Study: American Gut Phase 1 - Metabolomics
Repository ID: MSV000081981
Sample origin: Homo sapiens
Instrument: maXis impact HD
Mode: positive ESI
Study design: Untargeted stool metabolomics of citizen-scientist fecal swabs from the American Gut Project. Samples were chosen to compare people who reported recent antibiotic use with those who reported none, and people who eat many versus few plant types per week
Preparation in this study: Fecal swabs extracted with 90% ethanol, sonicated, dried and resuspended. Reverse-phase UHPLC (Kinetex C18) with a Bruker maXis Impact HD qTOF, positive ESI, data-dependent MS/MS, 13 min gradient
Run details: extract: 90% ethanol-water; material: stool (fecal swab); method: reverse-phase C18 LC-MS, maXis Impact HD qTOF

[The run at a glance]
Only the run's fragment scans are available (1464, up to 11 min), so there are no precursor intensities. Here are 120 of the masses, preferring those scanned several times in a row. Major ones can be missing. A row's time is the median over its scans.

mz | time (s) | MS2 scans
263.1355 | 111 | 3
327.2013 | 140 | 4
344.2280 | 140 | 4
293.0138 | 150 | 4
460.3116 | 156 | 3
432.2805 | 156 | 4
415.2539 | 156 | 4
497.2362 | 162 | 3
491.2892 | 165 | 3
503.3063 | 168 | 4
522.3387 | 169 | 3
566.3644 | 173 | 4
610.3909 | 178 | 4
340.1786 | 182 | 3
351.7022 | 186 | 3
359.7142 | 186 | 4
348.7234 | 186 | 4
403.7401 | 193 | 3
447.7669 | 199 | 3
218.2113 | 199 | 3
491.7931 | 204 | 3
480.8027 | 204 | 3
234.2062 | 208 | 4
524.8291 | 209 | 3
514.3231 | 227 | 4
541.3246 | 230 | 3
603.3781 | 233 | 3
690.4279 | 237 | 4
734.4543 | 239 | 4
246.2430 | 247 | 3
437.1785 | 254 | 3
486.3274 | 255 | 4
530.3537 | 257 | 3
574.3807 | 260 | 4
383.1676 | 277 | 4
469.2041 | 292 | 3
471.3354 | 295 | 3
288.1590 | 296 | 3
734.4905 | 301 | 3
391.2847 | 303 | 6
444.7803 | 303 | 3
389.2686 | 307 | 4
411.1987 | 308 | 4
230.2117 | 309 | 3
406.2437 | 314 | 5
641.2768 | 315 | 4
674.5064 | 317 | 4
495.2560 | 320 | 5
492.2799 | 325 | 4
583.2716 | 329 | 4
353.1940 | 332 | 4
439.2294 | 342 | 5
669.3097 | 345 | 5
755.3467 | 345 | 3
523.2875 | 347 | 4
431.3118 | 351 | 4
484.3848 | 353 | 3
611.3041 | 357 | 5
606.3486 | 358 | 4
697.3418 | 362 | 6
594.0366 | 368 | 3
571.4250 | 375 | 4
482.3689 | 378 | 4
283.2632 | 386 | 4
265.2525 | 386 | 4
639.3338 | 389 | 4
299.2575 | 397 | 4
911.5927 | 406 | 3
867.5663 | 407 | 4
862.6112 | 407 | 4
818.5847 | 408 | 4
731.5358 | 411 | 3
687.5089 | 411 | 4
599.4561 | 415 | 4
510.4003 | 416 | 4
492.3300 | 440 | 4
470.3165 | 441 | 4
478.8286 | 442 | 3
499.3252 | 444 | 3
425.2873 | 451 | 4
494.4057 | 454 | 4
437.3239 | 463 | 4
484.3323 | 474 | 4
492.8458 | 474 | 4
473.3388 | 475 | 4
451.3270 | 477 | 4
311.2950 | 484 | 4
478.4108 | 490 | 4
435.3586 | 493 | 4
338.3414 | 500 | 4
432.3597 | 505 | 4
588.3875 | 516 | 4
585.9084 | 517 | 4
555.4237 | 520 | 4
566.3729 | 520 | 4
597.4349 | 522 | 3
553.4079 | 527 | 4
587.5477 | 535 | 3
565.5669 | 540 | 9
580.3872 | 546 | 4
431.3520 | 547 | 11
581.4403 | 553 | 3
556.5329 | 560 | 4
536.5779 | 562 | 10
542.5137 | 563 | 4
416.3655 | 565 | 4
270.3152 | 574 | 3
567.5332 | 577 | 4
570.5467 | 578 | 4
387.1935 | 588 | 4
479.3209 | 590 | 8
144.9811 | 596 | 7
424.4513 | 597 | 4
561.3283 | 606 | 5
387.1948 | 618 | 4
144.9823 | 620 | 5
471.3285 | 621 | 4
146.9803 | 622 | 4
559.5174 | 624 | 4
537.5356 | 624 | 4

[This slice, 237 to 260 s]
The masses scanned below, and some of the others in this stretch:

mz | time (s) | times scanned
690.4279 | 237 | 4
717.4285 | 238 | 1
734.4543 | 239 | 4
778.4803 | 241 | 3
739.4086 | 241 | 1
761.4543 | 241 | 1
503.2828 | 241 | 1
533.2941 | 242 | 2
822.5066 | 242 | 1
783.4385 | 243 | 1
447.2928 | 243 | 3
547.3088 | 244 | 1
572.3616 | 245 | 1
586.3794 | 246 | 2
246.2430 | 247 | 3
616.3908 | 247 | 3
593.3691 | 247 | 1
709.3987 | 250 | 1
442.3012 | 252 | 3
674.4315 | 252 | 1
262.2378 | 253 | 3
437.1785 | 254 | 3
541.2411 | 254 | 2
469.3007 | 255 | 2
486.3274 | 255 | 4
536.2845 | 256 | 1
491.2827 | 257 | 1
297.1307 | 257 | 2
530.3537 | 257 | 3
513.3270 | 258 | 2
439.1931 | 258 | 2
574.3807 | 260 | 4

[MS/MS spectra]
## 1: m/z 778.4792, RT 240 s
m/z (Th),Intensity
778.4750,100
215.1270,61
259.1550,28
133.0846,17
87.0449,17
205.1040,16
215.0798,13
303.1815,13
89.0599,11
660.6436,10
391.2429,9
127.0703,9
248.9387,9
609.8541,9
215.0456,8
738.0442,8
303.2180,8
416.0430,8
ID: Composition C35H72NO17+; not identified further. A better scan would help confirm this.

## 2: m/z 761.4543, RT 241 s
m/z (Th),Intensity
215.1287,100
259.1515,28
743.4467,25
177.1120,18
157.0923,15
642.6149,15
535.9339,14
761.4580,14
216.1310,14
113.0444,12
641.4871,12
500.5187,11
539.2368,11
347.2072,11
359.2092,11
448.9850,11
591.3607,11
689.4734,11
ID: Composition C35H69O17+; not identified further. A better scan would help confirm this.

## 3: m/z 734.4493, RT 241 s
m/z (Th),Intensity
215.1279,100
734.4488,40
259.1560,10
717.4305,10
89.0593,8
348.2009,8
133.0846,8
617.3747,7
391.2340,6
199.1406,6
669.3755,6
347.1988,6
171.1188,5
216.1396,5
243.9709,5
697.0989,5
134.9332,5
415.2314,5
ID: Ion C33H68NO16+, likely [M+NH4]+ of C33H64O16; structure open. A better scan would help confirm this. Confidence 0.78.
Peak formulas, by exact mass:
- m/z 734.4488 C33H68NO16+ precursor
- m/z 617.3747 C28H57O14+
- m/z 348.2009 C16H30NO7+
- m/z 347.1988 C24H27O2+
- m/z 259.1560 C16H21NO2+•
- m/z 215.1279 C11H19O4+
- m/z 89.0593 C4H9O2+
Structure candidates for C33H64O16 [M+NH4]+, most likely first:
- O=C(O)CCCCCCCC(=O)OCCOCCOCCOCCOCCOCCOCCOCCOCCOCCOCCOCCO (in silico) (14%)
- not listed (86%)

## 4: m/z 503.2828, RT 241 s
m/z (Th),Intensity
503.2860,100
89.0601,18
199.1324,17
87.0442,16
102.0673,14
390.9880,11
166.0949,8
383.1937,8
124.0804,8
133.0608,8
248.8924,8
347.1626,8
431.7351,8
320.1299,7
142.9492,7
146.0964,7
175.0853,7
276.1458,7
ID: Small ions: 146.0964 C10H12N+, 89.0601 C4H9O2+, 87.0442 C4H7O2+. Often a marker: 89.0601 (polyethylene glycol unit); isomers are possible.

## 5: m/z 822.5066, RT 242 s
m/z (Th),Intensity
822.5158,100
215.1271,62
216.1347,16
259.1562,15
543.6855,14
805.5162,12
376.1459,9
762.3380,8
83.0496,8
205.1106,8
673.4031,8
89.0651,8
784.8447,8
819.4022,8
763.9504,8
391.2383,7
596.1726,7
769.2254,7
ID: Small ions: 83.0496 C5H7O+.

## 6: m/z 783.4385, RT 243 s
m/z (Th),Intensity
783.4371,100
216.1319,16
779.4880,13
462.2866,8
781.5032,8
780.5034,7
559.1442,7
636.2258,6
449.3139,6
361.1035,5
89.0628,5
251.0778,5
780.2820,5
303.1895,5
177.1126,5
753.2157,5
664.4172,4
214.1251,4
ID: Tentative composition C35H68NaO17+. This ion alone may not settle the call.

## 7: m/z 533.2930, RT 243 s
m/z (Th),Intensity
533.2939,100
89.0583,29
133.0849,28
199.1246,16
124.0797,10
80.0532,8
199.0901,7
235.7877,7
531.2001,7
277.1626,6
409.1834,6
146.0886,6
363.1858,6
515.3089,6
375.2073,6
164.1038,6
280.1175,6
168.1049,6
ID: Tentative composition C26H45O11+. A better scan would help confirm this.

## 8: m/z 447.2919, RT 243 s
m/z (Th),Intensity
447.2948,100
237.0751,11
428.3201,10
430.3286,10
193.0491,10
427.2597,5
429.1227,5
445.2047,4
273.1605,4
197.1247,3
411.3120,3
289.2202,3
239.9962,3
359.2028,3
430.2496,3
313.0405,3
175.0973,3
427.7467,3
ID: Tentative composition C21H44NaO8+. This ion alone may not settle the call.

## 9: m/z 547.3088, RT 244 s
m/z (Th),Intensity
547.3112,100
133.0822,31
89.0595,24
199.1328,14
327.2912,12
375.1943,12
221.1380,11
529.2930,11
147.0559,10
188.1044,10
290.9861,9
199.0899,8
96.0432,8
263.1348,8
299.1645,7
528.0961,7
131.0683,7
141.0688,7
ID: Tentative composition C27H47O11+. A better scan would help confirm this.

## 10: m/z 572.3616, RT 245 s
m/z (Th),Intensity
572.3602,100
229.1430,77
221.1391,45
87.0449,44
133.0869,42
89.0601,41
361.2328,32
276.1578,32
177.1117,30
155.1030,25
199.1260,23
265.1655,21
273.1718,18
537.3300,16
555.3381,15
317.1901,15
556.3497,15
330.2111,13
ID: Tentative composition C26H54NO12+. A better scan would help confirm this.

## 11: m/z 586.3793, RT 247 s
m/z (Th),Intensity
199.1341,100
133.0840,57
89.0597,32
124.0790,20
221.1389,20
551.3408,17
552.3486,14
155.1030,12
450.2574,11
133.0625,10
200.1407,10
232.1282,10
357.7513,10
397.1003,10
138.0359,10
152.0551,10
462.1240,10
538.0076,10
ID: Tentative composition C27H56NO12+. A better scan would help confirm this. Confidence 0.81.
Peak formulas, by exact mass:
- m/z 551.3408 C27H51O11+ (loss of H2O + NH3)
- m/z 221.1389 C10H21O5+
- m/z 199.1341 C14H17N+•
- m/z 152.0551 C4H10NO5+
- m/z 89.0597 C4H9O2+

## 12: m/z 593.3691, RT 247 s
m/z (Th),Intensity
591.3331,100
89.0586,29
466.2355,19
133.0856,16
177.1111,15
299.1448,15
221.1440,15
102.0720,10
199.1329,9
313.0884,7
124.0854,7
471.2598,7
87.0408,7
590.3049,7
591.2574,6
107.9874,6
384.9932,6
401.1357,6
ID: Tentative composition C33H53O9+. A better scan would help confirm this. Some main peaks are unassigned, so the spectrum may be mixed.

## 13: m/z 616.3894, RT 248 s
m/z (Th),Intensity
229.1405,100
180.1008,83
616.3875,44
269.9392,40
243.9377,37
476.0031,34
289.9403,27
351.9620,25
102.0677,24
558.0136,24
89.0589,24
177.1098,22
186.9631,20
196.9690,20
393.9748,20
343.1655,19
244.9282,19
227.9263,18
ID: Tentative composition C28H58NO13+. A better scan would help confirm this. Some main peaks are unassigned, so the spectrum may be mixed.

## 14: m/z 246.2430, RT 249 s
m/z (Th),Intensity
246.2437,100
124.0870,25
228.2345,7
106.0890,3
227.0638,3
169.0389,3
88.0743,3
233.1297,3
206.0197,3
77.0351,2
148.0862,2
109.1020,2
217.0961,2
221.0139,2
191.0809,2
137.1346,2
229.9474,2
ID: Composition C14H32NO2+; not identified further. A better scan would help confirm this.

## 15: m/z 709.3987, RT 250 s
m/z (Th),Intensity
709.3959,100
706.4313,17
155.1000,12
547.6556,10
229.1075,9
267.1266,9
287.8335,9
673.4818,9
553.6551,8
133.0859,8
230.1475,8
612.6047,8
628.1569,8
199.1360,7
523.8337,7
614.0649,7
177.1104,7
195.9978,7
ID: Tentative composition C32H62NaO15+. This ion alone may not settle the call.

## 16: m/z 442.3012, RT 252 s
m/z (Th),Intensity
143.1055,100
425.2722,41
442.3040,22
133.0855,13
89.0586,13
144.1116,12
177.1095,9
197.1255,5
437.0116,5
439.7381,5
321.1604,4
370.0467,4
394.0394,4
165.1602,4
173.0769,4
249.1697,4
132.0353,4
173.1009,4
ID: Losses from the precursor: NH3 to 425.2722. Small ions: 89.0586 C4H9O2+.

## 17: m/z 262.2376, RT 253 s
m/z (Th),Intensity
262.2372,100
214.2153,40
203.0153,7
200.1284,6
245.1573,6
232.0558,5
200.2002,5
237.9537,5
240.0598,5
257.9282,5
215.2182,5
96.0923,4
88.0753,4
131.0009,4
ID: Tentative composition C14H32NO3+. A better scan would help confirm this. Confidence 0.79.
Peak formulas, by exact mass:
- m/z 262.2372 C14H32NO3+ precursor
- m/z 214.2153 C13H28NO+ (loss of CH4O2)
- m/z 200.2002 C12H26NO+ (loss of C2H6O2)
- m/z 88.0753 C4H10NO+

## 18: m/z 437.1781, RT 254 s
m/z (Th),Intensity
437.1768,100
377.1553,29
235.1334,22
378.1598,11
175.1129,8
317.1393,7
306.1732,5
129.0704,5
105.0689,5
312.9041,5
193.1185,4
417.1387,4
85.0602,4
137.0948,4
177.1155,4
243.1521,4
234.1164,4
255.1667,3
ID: Tentative composition C20H30NaO9+. Confidence 0.89.
Peak formulas, by exact mass:
- m/z 437.1768 C20H30NaO9+ precursor
- m/z 377.1553 C18H26NaO7+ (loss of C2H4O2)
- m/z 317.1393 C18H21O5+
- m/z 235.1334 C14H19O3+
- m/z 193.1185 C10H18NaO2+
- m/z 137.0948 C9H13O+
- m/z 129.0704 C10H9+
- m/z 105.0689 C8H9+

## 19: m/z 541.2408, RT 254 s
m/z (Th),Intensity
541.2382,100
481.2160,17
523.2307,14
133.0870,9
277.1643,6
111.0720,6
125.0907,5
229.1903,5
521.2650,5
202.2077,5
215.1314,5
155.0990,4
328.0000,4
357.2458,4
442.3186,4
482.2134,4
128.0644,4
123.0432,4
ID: Tentative composition C28H38NaO9+. A better scan would help confirm this.

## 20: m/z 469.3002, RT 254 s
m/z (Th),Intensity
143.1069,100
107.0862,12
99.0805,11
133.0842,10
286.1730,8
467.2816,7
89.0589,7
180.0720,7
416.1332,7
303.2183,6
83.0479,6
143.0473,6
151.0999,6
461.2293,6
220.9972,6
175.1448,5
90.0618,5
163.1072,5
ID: Tentative composition C22H45O10+. Confidence 0.83.
Peak formulas, by exact mass:
- m/z 143.1069 C8H15O2+
- m/z 107.0862 C8H11+
- m/z 99.0805 C6H11O+
- m/z 89.0589 C4H9O2+
Structure candidates for C22H44O10 [M+H]+, most likely first:
- CCC(C)(C)C(=O)OCCOCCOCCOCCOCCOCCOCCOCCO (7%)
- CCCCCC(=O)OCCOCCOCCOCCOCCOCCOCCOCCO (4%)
- not listed (89%)

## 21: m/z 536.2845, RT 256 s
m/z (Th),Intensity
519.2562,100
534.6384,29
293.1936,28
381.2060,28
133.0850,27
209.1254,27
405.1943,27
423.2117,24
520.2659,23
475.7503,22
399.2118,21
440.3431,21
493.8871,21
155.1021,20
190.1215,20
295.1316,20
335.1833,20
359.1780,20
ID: Tentative composition C28H42NO9+. This ion alone may not settle the call.

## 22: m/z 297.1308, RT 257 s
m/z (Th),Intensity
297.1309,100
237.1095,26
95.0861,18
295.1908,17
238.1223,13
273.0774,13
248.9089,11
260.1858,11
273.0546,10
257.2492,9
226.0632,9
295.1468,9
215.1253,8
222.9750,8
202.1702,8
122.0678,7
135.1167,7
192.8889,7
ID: Tentative composition C13H22NaO6+.

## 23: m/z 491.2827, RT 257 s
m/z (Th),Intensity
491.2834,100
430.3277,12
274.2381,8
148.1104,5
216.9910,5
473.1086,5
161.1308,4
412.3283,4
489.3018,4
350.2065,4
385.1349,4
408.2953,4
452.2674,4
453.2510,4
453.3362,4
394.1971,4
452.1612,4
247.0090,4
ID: Tentative composition C22H44NaO10+. This ion alone may not settle the call.

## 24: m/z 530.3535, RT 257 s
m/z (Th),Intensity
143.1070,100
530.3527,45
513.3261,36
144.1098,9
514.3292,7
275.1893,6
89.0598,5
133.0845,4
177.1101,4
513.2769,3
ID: Ion C24H52NO11+, likely [M+NH4]+ of C24H48O11; structure open. Confidence 0.92. Likely class: Fatty Acyls. A better scan would help confirm this.
Peak formulas, by exact mass:
- m/z 530.3527 C24H52NO11+ precursor
- m/z 513.3261 C24H49O11+ (loss of NH3)
- m/z 143.1070 C8H15O2+
- m/z 89.0598 C4H9O2+
Structure candidates for C24H48O11 [M+NH4]+, most likely first:
- CCCCCC(=O)OCCOCCOCCOCCOCCOCCOCCOCCOCCO (39%)
- CCC(C)CC(=O)OCCOCCOCCOCCOCCOCCOCCOCCOCCO (in silico) (6%)
- not listed (55%)

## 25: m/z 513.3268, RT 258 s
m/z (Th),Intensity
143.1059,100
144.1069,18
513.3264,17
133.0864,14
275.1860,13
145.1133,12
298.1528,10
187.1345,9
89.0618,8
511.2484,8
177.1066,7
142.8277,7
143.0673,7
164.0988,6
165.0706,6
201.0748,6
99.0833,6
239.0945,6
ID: Elutes with scan 24, and together they fit one molecule, C24H48O11, as [M+NH4]+ there and [M+H]+ here. That would make the ion C24H49O11+.
Peak formulas, by exact mass:
- m/z 513.3264 C24H49O11+ precursor
- m/z 275.1860 C14H27O5+
- m/z 201.0748 C9H13O5+
- m/z 143.1059 C8H15O2+
- m/z 133.0864 C6H13O3+

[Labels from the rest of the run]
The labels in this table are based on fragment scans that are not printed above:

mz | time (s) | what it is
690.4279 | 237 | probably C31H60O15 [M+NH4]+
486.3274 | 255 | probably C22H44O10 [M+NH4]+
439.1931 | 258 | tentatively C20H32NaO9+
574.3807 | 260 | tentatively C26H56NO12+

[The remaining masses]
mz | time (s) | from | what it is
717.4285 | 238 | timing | probably [M+H]+ of the molecule that gives 734.4543 (C33H64O16)
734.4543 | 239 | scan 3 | probably C33H64O16 [M+NH4]+
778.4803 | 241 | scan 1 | probably C35H72NO17+
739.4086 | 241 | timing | probably [M+Na]+ of the molecule that gives 734.4543 (C33H64O16)
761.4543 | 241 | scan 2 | probably C35H69O17+, in a PEG-type series, so probably a contaminant
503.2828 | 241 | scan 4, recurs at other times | no label (perhaps background, or a peak's tail)
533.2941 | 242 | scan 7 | tentatively C26H45O11+
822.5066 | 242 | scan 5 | no label
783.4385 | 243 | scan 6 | tentatively C35H68NaO17+
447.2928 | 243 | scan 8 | tentatively C21H44NaO8+
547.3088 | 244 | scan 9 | tentatively C27H47O11+
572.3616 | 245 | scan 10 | tentatively C26H54NO12+
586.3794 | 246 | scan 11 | tentatively C27H56NO12+
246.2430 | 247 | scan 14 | probably C14H32NO2+
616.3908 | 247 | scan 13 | tentatively C28H58NO13+ (the spectrum may be mixed)
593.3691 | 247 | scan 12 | tentatively C33H53O9+ (the spectrum may be mixed)
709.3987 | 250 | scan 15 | tentatively C32H62NaO15+
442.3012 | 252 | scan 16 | no label
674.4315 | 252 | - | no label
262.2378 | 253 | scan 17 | tentatively C14H32NO3+
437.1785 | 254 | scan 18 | tentatively C20H30NaO9+
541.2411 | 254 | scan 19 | tentatively C28H38NaO9+
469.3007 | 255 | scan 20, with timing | probably [M+H]+ of the molecule that gives 486.3274 (C22H44O10)
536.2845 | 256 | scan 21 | tentatively C28H42NO9+
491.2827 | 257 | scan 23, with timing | probably [M+Na]+ of the molecule that gives 486.3274 (C22H44O10)
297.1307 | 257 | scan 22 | tentatively C13H22NaO6+
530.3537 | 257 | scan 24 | probably C24H48O11 [M+NH4]+
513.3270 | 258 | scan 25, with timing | probably [M+H]+ of the molecule that gives 530.3537 (C24H48O11)

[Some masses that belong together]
- At 239 s, 3 masses probably come from one molecule, C33H64O16: 734.4543 [M+NH4]+, 717.4285 [M+H]+ and 739.4086 [M+Na]+.
- At 255 s, 3 masses probably come from one molecule, C22H44O10: 486.3274 [M+NH4]+, 469.3007 [M+H]+ and 491.2827 [M+Na]+.
- At 257 s, 2 masses probably come from one molecule, C24H48O11: 530.3537 [M+NH4]+ and 513.3270 [M+H]+.